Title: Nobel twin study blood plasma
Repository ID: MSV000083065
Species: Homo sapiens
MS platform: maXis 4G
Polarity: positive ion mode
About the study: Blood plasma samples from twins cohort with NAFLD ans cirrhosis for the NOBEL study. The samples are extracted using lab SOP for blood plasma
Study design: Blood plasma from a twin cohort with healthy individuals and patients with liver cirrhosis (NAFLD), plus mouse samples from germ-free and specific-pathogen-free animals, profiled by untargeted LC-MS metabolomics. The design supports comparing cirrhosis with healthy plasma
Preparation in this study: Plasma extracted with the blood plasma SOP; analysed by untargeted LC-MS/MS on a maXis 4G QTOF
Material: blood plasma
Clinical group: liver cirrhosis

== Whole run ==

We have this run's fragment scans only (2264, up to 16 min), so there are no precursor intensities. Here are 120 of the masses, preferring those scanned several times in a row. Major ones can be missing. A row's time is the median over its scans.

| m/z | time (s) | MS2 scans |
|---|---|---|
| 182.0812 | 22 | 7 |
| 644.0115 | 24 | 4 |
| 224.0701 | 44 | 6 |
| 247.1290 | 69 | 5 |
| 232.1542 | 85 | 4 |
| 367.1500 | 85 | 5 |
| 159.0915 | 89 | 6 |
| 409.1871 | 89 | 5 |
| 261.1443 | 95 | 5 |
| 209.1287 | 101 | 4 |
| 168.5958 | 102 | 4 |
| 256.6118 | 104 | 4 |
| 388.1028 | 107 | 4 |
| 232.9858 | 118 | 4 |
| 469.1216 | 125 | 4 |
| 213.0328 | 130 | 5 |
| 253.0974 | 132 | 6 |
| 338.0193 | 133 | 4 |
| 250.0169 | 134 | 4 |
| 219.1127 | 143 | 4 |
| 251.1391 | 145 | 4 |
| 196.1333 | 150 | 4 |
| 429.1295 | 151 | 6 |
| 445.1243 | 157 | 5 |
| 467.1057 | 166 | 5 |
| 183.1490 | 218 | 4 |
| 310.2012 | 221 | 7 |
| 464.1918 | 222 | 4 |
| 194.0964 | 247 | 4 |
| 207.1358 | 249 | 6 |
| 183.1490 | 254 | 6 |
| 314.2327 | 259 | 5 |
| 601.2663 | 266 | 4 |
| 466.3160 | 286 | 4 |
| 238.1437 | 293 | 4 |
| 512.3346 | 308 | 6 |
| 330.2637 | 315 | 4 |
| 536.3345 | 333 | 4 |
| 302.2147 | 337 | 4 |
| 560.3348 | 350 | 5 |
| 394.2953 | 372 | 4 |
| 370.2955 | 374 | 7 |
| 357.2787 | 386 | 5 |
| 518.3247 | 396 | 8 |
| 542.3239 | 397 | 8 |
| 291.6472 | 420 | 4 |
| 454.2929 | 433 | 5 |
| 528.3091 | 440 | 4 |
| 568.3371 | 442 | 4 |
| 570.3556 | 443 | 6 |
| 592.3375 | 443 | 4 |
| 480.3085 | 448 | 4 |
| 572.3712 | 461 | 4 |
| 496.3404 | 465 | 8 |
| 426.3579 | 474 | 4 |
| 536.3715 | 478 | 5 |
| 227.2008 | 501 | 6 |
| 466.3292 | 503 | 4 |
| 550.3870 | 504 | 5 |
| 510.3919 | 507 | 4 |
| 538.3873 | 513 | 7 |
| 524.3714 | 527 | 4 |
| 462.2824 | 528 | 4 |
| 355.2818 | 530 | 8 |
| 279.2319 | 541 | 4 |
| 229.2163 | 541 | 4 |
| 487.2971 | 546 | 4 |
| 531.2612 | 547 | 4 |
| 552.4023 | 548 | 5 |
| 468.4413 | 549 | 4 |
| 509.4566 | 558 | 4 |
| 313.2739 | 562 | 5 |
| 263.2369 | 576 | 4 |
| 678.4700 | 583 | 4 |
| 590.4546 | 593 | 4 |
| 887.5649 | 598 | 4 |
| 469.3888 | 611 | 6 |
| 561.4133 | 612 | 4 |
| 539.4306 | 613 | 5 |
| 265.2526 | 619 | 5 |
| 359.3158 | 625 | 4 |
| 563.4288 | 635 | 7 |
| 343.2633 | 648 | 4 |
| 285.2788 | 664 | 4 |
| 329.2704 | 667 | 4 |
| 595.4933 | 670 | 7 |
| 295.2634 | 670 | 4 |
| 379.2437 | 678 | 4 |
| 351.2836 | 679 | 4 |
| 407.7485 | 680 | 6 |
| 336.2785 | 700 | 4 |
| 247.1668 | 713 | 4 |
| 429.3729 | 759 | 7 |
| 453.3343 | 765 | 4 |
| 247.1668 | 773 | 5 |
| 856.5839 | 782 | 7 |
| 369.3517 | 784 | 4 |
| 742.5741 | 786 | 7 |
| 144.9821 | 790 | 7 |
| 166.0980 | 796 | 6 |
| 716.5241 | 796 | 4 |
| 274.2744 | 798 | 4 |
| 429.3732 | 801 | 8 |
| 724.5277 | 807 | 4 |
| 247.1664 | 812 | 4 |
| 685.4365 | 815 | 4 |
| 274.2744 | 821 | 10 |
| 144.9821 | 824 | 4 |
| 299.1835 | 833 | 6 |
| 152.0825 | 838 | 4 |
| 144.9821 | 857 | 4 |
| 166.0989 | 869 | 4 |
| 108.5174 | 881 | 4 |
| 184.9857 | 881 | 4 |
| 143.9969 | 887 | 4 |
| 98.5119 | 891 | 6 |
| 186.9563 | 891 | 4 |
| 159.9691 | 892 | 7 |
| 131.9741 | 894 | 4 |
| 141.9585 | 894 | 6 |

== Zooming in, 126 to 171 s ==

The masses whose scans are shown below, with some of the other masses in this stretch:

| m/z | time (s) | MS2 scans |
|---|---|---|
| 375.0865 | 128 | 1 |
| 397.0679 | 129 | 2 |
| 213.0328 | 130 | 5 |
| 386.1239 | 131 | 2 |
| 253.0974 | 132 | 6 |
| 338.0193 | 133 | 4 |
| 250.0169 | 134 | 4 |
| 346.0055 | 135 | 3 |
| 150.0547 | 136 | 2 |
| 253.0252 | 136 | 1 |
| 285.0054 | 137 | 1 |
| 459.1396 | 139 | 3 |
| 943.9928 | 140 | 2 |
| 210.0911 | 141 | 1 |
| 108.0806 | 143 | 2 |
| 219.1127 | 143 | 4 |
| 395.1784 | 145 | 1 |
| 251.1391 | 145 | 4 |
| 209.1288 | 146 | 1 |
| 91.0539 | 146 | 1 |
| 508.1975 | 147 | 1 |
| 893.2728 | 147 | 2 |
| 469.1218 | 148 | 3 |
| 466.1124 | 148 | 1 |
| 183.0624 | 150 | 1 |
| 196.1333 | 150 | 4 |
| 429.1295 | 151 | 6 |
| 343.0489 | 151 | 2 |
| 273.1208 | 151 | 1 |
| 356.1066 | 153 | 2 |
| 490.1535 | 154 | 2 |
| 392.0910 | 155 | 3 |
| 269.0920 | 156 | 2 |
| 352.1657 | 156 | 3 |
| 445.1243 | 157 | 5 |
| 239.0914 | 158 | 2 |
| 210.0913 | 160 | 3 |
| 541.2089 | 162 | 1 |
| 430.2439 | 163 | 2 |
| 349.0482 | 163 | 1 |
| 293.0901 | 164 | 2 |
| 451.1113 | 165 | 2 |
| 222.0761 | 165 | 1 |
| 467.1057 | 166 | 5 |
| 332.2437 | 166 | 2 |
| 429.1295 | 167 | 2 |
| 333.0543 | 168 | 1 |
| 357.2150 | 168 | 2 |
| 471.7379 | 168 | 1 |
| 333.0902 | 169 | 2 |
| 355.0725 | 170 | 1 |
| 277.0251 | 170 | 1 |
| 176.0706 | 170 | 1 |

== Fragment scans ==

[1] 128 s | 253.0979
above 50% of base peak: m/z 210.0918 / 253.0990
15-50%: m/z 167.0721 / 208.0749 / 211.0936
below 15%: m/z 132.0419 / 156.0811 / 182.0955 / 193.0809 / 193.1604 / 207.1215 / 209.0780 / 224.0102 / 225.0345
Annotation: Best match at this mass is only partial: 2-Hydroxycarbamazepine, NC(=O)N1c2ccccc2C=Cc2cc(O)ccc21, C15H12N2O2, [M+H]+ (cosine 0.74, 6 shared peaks). Candidate ion formulas, none certain: C15H13N2O2+, score 0.55. Top candidate: [M+H]+ of C15H12N2O2. Under C15H13N2O2+: fragment formulas: 210.0918 C14H12NO+, 208.0749 C14H10NO+, 182.0955 C13H12N+, 156.0811 C11H10N+. Precursor loses HNCO to 210.0918.

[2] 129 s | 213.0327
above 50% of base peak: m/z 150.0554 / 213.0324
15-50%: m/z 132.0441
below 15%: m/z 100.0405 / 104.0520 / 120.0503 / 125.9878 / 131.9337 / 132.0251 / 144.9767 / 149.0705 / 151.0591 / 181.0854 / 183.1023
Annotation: Tentatively Zonisamide, NS(=O)(=O)Cc1noc2ccccc12 (C8H8N2O3S, [M+H]+). A better scan would help confirm this. (p = 0.52).
Ranked candidates for C8H8N2O3S [M+H]+:
- Zonisamide, NS(=O)(=O)Cc1noc2ccccc12 52%
- none of these 48%
Fragment ions:
- m/z 213.0324 precursor
- m/z 150.0554 C8H8NO2+ (HNOS lost)
- m/z 149.0705 C8H9N2O+ (O2S lost)
- m/z 132.0441 C8H6NO+ (H3NO2S lost)

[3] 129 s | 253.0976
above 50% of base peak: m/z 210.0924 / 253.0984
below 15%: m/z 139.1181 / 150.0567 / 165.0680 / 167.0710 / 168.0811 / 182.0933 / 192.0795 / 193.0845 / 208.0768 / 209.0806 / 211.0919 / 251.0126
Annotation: Precursor loses HNCO to 210.0924, CH3NO to 208.0768. Fragments with one fitting formula: 168.0811 C12H10N+.

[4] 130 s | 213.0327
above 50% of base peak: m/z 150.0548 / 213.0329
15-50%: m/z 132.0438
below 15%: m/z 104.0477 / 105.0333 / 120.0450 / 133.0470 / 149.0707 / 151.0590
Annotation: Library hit: Zonisamide; C8H8N2O3S; [M+H]+; NS(=O)(=O)Cc1noc2ccccc12. Belongs to Organoheterocyclic compounds > Benzisoxazoles.
Fragment ions:
- m/z 213.0329 precursor
- m/z 150.0548 C8H8NO2+ (HNOS lost)
- m/z 149.0707 C8H9N2O+ (O2S lost)
- m/z 132.0438 C8H6NO+ (piece *Cc1noc2ccccc12)
- m/z 120.0450 C7H6NO+ (piece *c1noc2ccccc12)
- m/z 105.0333 C7H5O+

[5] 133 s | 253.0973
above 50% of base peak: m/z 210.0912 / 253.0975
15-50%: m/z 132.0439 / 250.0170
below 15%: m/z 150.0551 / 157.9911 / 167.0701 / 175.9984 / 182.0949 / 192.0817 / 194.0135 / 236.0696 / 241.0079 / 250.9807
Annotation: Precursor loses NH3 to 236.0696, HNCO to 210.0912.

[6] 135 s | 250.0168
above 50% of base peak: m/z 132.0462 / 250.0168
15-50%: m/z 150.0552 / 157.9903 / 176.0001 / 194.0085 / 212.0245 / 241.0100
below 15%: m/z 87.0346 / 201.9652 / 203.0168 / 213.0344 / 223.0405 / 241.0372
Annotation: Not annotated.

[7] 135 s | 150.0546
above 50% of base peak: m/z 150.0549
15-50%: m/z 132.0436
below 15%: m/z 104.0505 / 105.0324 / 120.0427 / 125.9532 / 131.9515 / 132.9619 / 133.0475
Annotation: The ion is C8H8NO2+. May be an in-source fragment. (p = 0.97).
Fragment ions:
- m/z 150.0549 precursor
- m/z 132.0436 C8H6NO+ (H2O lost)
- m/z 105.0324 C7H5O+ (CH3NO lost)

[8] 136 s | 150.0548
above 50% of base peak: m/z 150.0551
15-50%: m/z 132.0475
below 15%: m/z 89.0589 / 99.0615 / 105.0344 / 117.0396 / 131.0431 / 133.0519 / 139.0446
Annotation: Best ion formula, uncertain: C8H8NO2+. May be an in-source fragment.

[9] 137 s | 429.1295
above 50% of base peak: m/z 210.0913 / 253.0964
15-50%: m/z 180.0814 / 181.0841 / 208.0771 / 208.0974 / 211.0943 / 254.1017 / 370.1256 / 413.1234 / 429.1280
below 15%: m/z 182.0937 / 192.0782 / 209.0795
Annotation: Best ion formula, uncertain: C21H21N2O8+. (p = 0.55).
Fragment ions:
- m/z 429.1280 precursor
- m/z 253.0964 C15H13N2O2+
- m/z 210.0913 C14H12NO+
- m/z 208.0974 C11H14NO3+
- m/z 192.0782 C11H12O3+•
- m/z 182.0937 C10H14O3+•
- m/z 180.0814 C13H10N+

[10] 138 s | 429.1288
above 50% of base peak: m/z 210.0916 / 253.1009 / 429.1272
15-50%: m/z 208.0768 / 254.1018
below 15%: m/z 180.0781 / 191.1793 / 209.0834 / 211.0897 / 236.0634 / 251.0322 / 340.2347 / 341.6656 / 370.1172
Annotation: Best ion formula, uncertain: C21H21N2O8+. (p = 0.53).
Fragment ions:
- m/z 429.1272 precursor
- m/z 253.1009 C20H13+
- m/z 210.0916 C14H12NO+
- m/z 209.0834 C14H11NO+•

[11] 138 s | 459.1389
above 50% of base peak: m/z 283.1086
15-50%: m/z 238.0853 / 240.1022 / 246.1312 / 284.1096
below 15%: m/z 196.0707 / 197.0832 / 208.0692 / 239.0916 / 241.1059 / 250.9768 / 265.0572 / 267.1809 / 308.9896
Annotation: Unknown.

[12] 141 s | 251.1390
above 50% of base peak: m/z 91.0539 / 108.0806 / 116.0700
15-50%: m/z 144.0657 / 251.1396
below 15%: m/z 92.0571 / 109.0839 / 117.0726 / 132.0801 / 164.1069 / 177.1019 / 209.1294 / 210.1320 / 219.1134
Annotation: Level 2: Lacosamide | C13H18N2O3 | [M+H]+ | COCC(NC(C)=O)C(=O)NCc1ccccc1. (Organic acids and derivatives > Carboxylic acids and derivatives).
Fragment ions:
- m/z 251.1396 precursor
- m/z 219.1134 C12H15N2O2+ (CH4O lost)
- m/z 177.1019 C10H13N2O+ (C3H6O2 lost)
- m/z 144.0657 C6H10NO3+ (piece *C(=O)C(COC)NC(C)=O)
- m/z 116.0700 C5H10NO2+ (piece *C(COC)NC(C)=O)
- m/z 108.0806 C7H10N+ (piece *NCc1ccccc1)
- m/z 91.0539 C7H7+ benzyl/tropylium

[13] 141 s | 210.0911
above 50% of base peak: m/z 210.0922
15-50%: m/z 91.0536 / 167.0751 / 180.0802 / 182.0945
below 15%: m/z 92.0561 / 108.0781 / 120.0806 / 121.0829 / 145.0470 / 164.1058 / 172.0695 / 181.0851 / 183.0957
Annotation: Ion C14H12NO+, likely [M+H]+ of C14H11NO; structure open. (p = 0.81).
Fragment ions:
- m/z 210.0922 precursor
- m/z 180.0802 C13H10N+ (CH2O lost)
- m/z 91.0536 C7H7+

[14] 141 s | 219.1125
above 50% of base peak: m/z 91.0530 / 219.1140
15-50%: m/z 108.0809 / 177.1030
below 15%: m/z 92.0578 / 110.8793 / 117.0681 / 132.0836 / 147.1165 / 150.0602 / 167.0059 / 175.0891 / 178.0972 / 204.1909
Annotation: Fragments with one fitting formula: 147.1165 C11H15+, 108.0809 C7H10N+.

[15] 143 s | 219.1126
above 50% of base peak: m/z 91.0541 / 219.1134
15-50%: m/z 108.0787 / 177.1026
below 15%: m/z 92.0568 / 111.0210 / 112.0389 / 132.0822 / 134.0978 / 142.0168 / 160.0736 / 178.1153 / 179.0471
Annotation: Best ion formula, uncertain: C12H15N2O2+. This ion alone may not settle the call. (p = 0.66).
Fragment ions:
- m/z 219.1134 precursor
- m/z 177.1026 C10H13N2O+ (C2H2O lost)
- m/z 112.0389 C5H6NO2+
- m/z 91.0541 C7H7+

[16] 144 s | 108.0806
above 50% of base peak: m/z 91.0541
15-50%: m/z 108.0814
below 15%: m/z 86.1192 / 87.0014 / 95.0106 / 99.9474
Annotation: The ion is C7H10N+. May be an in-source fragment. (p = 1.00).
Fragment ions:
- m/z 108.0814 precursor
- m/z 91.0541 C7H7+ (NH3 lost)

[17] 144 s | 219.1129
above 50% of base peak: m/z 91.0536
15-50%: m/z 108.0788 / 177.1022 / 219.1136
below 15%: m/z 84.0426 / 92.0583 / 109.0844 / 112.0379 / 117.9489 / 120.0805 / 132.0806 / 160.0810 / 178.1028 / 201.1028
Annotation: Candidate ion formulas, none certain: C12H15N2O2+, score 0.93. Top candidate: [M+H]+ of C12H14N2O2. Under C12H15N2O2+: fragment formulas: 177.1022 C10H13N2O+, 91.0536 C7H7+. Precursor loses C2H2O to 177.1022.

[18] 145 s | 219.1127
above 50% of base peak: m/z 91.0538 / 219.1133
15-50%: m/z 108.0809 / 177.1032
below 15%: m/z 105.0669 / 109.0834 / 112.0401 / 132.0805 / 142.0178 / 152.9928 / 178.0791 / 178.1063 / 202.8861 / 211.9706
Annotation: Best ion formula, uncertain: C12H15N2O2+. This ion alone may not settle the call. (p = 0.76).
Fragment ions:
- m/z 219.1133 precursor
- m/z 132.0805 C9H10N+ (C3H5NO2 lost)
- m/z 108.0809 C7H10N+
- m/z 91.0538 C7H7+

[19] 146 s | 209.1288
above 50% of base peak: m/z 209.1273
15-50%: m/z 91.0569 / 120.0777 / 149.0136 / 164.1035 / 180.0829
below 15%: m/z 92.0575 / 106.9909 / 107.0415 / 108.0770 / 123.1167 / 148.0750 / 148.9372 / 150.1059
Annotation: Fragments with one fitting formula: 123.1167 C9H15+.

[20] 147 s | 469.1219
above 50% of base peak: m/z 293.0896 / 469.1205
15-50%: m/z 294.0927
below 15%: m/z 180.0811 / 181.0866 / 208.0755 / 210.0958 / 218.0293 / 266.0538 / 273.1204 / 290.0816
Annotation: Candidate ion formulas, none certain: C21H22N2NaO9+, score 0.32. Precursor loses C6H8O6 to 293.0896.

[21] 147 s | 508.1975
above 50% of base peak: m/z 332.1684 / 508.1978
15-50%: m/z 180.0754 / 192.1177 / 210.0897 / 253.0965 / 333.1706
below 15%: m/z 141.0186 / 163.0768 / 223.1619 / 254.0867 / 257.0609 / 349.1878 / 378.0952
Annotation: Fragments with one fitting formula: 141.0186 C6H5O4+.

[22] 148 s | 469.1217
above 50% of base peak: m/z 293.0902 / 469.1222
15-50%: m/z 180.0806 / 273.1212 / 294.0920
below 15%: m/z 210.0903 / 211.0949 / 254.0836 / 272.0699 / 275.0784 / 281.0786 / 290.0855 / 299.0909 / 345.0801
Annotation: Candidate ion formulas, none certain: C21H22N2NaO9+, score 0.12. Precursor loses C6H8O6 to 293.0902.

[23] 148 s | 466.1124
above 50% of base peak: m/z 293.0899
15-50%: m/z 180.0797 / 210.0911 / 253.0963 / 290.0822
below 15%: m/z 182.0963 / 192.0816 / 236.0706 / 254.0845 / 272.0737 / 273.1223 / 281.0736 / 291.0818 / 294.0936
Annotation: Candidate ion formulas, none certain: C16H24N3O11S+, score 0.15.

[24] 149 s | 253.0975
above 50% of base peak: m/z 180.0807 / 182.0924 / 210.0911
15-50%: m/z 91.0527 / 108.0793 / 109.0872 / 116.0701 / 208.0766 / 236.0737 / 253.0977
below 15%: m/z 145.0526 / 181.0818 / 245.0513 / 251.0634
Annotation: Ion C15H13N2O2+, likely [M+H]+ of C15H12N2O2; structure open. (p = 0.90).
Ranked candidates for C15H12N2O2 [M+H]+:
- Oxcarbazepine, NC(=O)N1c2ccccc2CC(=O)c2ccccc21 36%
- Carbamazepine-10,11-epoxide, NC(=O)N1c2ccccc2C2OC2c2ccccc21 10%
- 2-Hydroxycarbamazepine, NC(=O)N1c2ccccc2C=Cc2cc(O)ccc21 6%
- 9-formyl-9H-acridine-10-carboxamide, NC(=O)N1c2ccccc2C(C=O)c2ccccc21 5%
- 3-Hydroxycarbamazepine, NC(=O)N1c2ccccc2C=Cc2ccc(O)cc21 4%
- none of these 39%
Fragment ions:
- m/z 253.0977 precursor
- m/z 210.0911 C14H12NO+ (HNCO lost)
- m/z 180.0807 C13H10N+ (C2H3NO2 lost)
- m/z 145.0526 C9H7NO+•

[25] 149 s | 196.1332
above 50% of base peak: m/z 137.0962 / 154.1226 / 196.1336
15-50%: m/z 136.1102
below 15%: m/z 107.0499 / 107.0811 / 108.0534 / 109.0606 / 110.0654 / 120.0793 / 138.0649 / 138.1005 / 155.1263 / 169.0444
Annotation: The ion is C11H18NO2+. A better scan would help confirm this. (p = 0.97).
Fragment ions:
- m/z 196.1336 precursor
- m/z 154.1226 C9H16NO+ (C2H2O lost)
- m/z 137.0962 C9H13O+ (C2H5NO lost)
- m/z 107.0499 C7H7O+ (C4H11NO lost)

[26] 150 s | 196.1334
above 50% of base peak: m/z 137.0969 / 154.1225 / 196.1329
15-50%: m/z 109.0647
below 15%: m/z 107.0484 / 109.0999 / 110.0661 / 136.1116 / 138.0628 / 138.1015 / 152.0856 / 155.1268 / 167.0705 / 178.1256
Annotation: The ion is C11H18NO2+. A better scan would help confirm this. (p = 0.97).
Fragment ions:
- m/z 196.1329 precursor
- m/z 154.1225 C9H16NO+ (C2H2O lost)
- m/z 109.0647 C7H9O+ (C4H9NO lost)
- m/z 107.0484 C7H7O+ (C4H11NO lost)

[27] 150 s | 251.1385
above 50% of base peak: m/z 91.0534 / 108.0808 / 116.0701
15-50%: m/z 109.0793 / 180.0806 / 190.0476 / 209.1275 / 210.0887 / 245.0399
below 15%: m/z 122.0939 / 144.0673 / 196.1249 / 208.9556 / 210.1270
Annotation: Tentatively Lacosamide, COCC(NC(C)=O)C(=O)NCc1ccccc1 or a related isomer (C13H18N2O3, [M+H]+). A better scan would help confirm this. (p = 0.65).
Ranked candidates for C13H18N2O3 [M+H]+:
- Lacosamide, COCC(NC(C)=O)C(=O)NCc1ccccc1 35%
- none of these 65%
Fragment ions:
- m/z 209.1275 C11H17N2O2+ (C2H2O lost)
- m/z 180.0806 C13H10N+
- m/z 144.0673 C9H8N2+•
- m/z 116.0701 C5H10NO2+
- m/z 108.0808 C7H10N+
- m/z 91.0534 C7H7+

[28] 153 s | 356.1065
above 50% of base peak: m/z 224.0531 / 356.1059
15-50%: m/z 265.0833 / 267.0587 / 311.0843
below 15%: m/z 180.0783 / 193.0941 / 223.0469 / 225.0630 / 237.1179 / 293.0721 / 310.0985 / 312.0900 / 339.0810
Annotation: Best ion formula, uncertain: C18H18N3O3S+. (p = 0.56).
Ranked candidates for C18H17N3O3S [M+H]+:
- NC(=O)N1c2ccccc2C=Cc2ccc(SCC(N)C(=O)O)cc21 22%
- Cc1ccc(C#CC2(O)CCN(C)C2=O)cc1-c1nc(C(N)=O)cs1 5%
- none of these 73%
Fragment ions:
- m/z 356.1059 precursor
- m/z 311.0843 C17H15N2O2S+ (CH3NO lost)
- m/z 267.0587 C15H11N2OS+ (C3H7NO2 lost)
- m/z 265.0833 C15H11N3O2+•
- m/z 224.0531 C14H10NS+
- m/z 180.0783 C10H12O3+•

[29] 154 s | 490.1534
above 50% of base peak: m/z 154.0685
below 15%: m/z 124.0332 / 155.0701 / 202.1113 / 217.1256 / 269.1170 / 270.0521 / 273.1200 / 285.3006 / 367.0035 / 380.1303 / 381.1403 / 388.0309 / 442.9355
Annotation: Best ion formula, uncertain: C24H28NO8S+. (p = 0.64). Class: Organooxygen compounds.
Ranked candidates for C24H27NO8S [M+H]+:
- 4-Hydroxy duloxetine glucuronide, CNCCC(Oc1ccc(OC2OC(C(=O)O)C(O)C(O)C2O)c2ccccc12)c1cccs1 39%
- CNCCC(Oc1cccc2cc(OC3OC(C(=O)O)C(O)C(O)C3O)ccc12)c1cccs1 6%
- CNCCC(Oc1cccc2c(OC3OC(C(=O)O)C(O)C(O)C3O)cccc12)c1cccs1 4%
- none of these 51%
Fragment ions:
- m/z 380.1303 C22H22NO3S+
- m/z 217.1256 C11H21O2S+
- m/z 154.0685 C8H12NS+

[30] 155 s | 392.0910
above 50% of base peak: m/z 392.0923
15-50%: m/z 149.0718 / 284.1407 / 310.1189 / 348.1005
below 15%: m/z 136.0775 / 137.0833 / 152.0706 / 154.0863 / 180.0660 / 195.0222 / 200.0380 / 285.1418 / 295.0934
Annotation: Ion C17H18N3O6S+, likely [M+H]+ of C17H17N3O6S; structure open. (p = 0.92). Class: Benzimidazoles.
Ranked candidates for C17H17N3O6S [M+H]+:
- COc1ccc2nc(S(=O)(=O)Cc3ncc(C(=O)O)c(OC)c3C)[nH]c2c1 (in silico) 7%
- COc1ccc2nc(S(=O)(=O)Cc3ncc(C)c(OC)c3C(=O)O)[nH]c2c1 (in silico) 4%
- none of these 89%
Fragment ions:
- m/z 392.0923 precursor
- m/z 348.1005 C16H18N3O4S+ (CO2 lost)
- m/z 310.1189 C17H16N3O3+ (H2O3S lost)
- m/z 295.0934 C16H13N3O3+•
- m/z 200.0380 C8H10NO3S+
- m/z 180.0660 C9H10NO3+
- m/z 154.0863 C8H12NO2+
- m/z 152.0706 C8H10NO2+
- m/z 137.0833 C8H11NO+•

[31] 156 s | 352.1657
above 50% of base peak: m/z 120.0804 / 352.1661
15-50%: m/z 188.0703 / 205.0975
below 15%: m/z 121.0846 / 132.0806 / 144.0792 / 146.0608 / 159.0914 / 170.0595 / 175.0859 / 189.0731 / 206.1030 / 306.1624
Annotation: Level 2: H-phe-trp-oh | C20H21N3O3 | [M+H]+ | NC(Cc1ccccc1)C(=O)NC(Cc1c[nH]c2ccccc12)C(=O)O Isomers are not excluded. Compound class: Organic acids and derivatives / Carboxylic acids and derivatives.
Fragment ions:
- m/z 352.1661 precursor
- m/z 205.0975 C11H13N2O2+ (piece *NC(Cc1c[nH]c2ccccc12)C(=O)O)
- m/z 188.0703 C11H10NO2+ (piece *C(Cc1c[nH]c2ccccc12)C(=O)O)
- m/z 175.0859 C10H11N2O+
- m/z 159.0914 C10H11N2+ tryptophan immonium
- m/z 120.0804 C8H10N+ phenylalanine immonium

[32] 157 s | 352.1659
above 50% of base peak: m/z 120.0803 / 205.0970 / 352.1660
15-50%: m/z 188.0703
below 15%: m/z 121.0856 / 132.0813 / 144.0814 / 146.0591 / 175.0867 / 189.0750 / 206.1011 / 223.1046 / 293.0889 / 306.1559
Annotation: Neutral formula C20H21N3O3 ([M+H]+); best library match H-phe-trp-oh, SMILES NC(Cc1ccccc1)C(=O)NC(Cc1c[nH]c2ccccc12)C(=O)O. Isomers are not excluded. Belongs to Organic acids and derivatives > Carboxylic acids and derivatives.
Fragment ions:
- m/z 352.1660 precursor
- m/z 205.0970 C11H13N2O2+ (piece *NC(Cc1c[nH]c2ccccc12)C(=O)O)
- m/z 188.0703 C11H10NO2+ (piece *C(Cc1c[nH]c2ccccc12)C(=O)O)
- m/z 175.0867 C10H11N2O+
- m/z 146.0591 C9H8NO+
- m/z 120.0803 C8H10N+ phenylalanine immonium

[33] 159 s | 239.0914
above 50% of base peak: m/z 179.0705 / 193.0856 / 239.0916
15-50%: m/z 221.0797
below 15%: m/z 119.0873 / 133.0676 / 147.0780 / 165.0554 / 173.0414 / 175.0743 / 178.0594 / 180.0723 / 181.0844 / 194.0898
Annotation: Ion C12H15O5+, likely [M+H]+ of C12H14O5; structure open. A better scan would help confirm this. (p = 0.91).
Ranked candidates for C12H14O5 [M+H]+:
- 3-carboxy-4-methyl-5-propylene-2-furanpropanoic acid, CC=Cc1oc(CCC(=O)O)c(C(=O)O)c1C 32%
- 3,4-dimethyl-5-carboxyethyl-2-furanacrylic acid, Cc1c(C=CC(=O)O)oc(CCC(=O)O)c1C 13%
- CC1=CC(=O)C(CC(=O)O)(CC(=O)O)C(C)=C1 3%
- CC1=CC=C(C)C(CC(=O)O)(CC(=O)O)C1=O 3%
- none of these 49%
Fragment ions:
- m/z 239.0916 precursor
- m/z 221.0797 C12H13O4+ (H2O lost)
- m/z 193.0856 C11H13O3+ (CH2O2 lost)
- m/z 179.0705 C10H11O3+ (C2H4O2 lost)
- m/z 175.0743 C11H11O2+ (CH2O2 + H2O lost)

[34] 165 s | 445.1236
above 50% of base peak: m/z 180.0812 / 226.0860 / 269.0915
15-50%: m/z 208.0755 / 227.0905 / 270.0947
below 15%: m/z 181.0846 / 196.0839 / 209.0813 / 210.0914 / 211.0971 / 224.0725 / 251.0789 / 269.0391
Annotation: Ion C21H21N2O9+, likely [M+H]+ of C21H20N2O9; structure open. (p = 0.73).
Fragment ions:
- m/z 269.0915 C15H13N2O3+
- m/z 269.0391 C10H9N2O7+
- m/z 226.0860 C14H12NO2+
- m/z 210.0914 C14H12NO+
- m/z 208.0755 C14H10NO+
- m/z 180.0812 C13H10N+

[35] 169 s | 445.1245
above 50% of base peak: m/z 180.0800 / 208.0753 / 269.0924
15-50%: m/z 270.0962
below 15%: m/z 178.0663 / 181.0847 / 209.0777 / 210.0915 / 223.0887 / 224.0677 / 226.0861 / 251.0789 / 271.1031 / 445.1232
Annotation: Ion C21H21N2O9+, likely [M+H]+ of C21H20N2O9; structure open. (p = 0.73).
Fragment ions:
- m/z 445.1232 precursor
- m/z 269.0924 C15H13N2O3+
- m/z 251.0789 C12H13NO5+•
- m/z 226.0861 C14H12NO2+
- m/z 210.0915 C14H12NO+
- m/z 208.0753 C14H10NO+
- m/z 180.0800 C13H10N+

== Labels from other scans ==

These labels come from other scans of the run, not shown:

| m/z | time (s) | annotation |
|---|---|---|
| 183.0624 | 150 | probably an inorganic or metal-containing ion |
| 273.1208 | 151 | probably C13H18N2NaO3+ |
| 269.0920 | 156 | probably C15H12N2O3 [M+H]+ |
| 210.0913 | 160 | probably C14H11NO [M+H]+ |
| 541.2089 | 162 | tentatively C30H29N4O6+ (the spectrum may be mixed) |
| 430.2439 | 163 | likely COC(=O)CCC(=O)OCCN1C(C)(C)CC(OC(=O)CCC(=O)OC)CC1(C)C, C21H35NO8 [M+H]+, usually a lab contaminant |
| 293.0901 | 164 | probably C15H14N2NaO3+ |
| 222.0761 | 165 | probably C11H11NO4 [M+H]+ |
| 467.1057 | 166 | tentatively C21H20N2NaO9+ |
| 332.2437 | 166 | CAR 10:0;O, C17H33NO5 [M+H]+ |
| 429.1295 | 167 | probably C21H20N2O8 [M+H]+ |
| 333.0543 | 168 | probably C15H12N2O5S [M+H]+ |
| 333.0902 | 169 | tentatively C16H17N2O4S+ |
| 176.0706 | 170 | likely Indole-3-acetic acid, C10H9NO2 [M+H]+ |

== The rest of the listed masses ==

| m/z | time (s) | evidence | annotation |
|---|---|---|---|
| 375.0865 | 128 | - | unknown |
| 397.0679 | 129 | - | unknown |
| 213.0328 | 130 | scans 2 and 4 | putatively Zonisamide, C8H8N2O3S [M+H]+ |
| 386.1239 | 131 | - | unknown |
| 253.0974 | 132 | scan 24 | probably C15H12N2O2 [M+H]+ |
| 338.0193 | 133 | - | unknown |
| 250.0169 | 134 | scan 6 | unknown |
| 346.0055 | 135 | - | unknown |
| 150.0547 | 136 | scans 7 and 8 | probably C8H8NO2+ |
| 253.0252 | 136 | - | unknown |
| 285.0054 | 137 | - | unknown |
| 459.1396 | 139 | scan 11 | unknown |
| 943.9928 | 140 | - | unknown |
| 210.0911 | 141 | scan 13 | probably C14H11NO [M+H]+ |
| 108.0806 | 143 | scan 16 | C7H10N+ |
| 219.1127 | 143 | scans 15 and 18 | tentatively C12H15N2O2+ |
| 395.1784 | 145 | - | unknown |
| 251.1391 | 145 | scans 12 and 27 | putatively Lacosamide, C13H18N2O3 [M+H]+ |
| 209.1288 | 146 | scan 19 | unknown |
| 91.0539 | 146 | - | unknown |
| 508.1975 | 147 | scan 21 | unknown |
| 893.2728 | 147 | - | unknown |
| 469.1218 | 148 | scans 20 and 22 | unknown |
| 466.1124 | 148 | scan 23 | unknown |
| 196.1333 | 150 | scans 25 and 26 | probably C11H18NO2+ |
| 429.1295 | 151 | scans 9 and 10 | tentatively C21H21N2O8+ |
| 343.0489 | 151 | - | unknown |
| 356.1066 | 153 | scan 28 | tentatively C18H18N3O3S+ |
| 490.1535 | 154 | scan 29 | tentatively C24H28NO8S+ |
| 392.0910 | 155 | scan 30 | probably C17H17N3O6S [M+H]+ |
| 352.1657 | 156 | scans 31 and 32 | putatively H-phe-trp-oh, C20H21N3O3 [M+H]+ |
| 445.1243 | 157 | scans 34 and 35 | probably C21H20N2O9 [M+H]+ |
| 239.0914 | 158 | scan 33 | probably C12H14O5 [M+H]+ |
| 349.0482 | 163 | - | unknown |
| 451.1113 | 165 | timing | probably [M+Na]+ of the molecule that gives 429.1295 (C21H20N2O8) |
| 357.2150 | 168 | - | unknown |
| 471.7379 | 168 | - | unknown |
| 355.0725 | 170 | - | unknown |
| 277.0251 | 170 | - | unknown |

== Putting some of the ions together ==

- At 167 s, 2 masses probably come from one molecule, C21H20N2O8: 429.1295 [M+H]+ and 451.1113 [M+Na]+.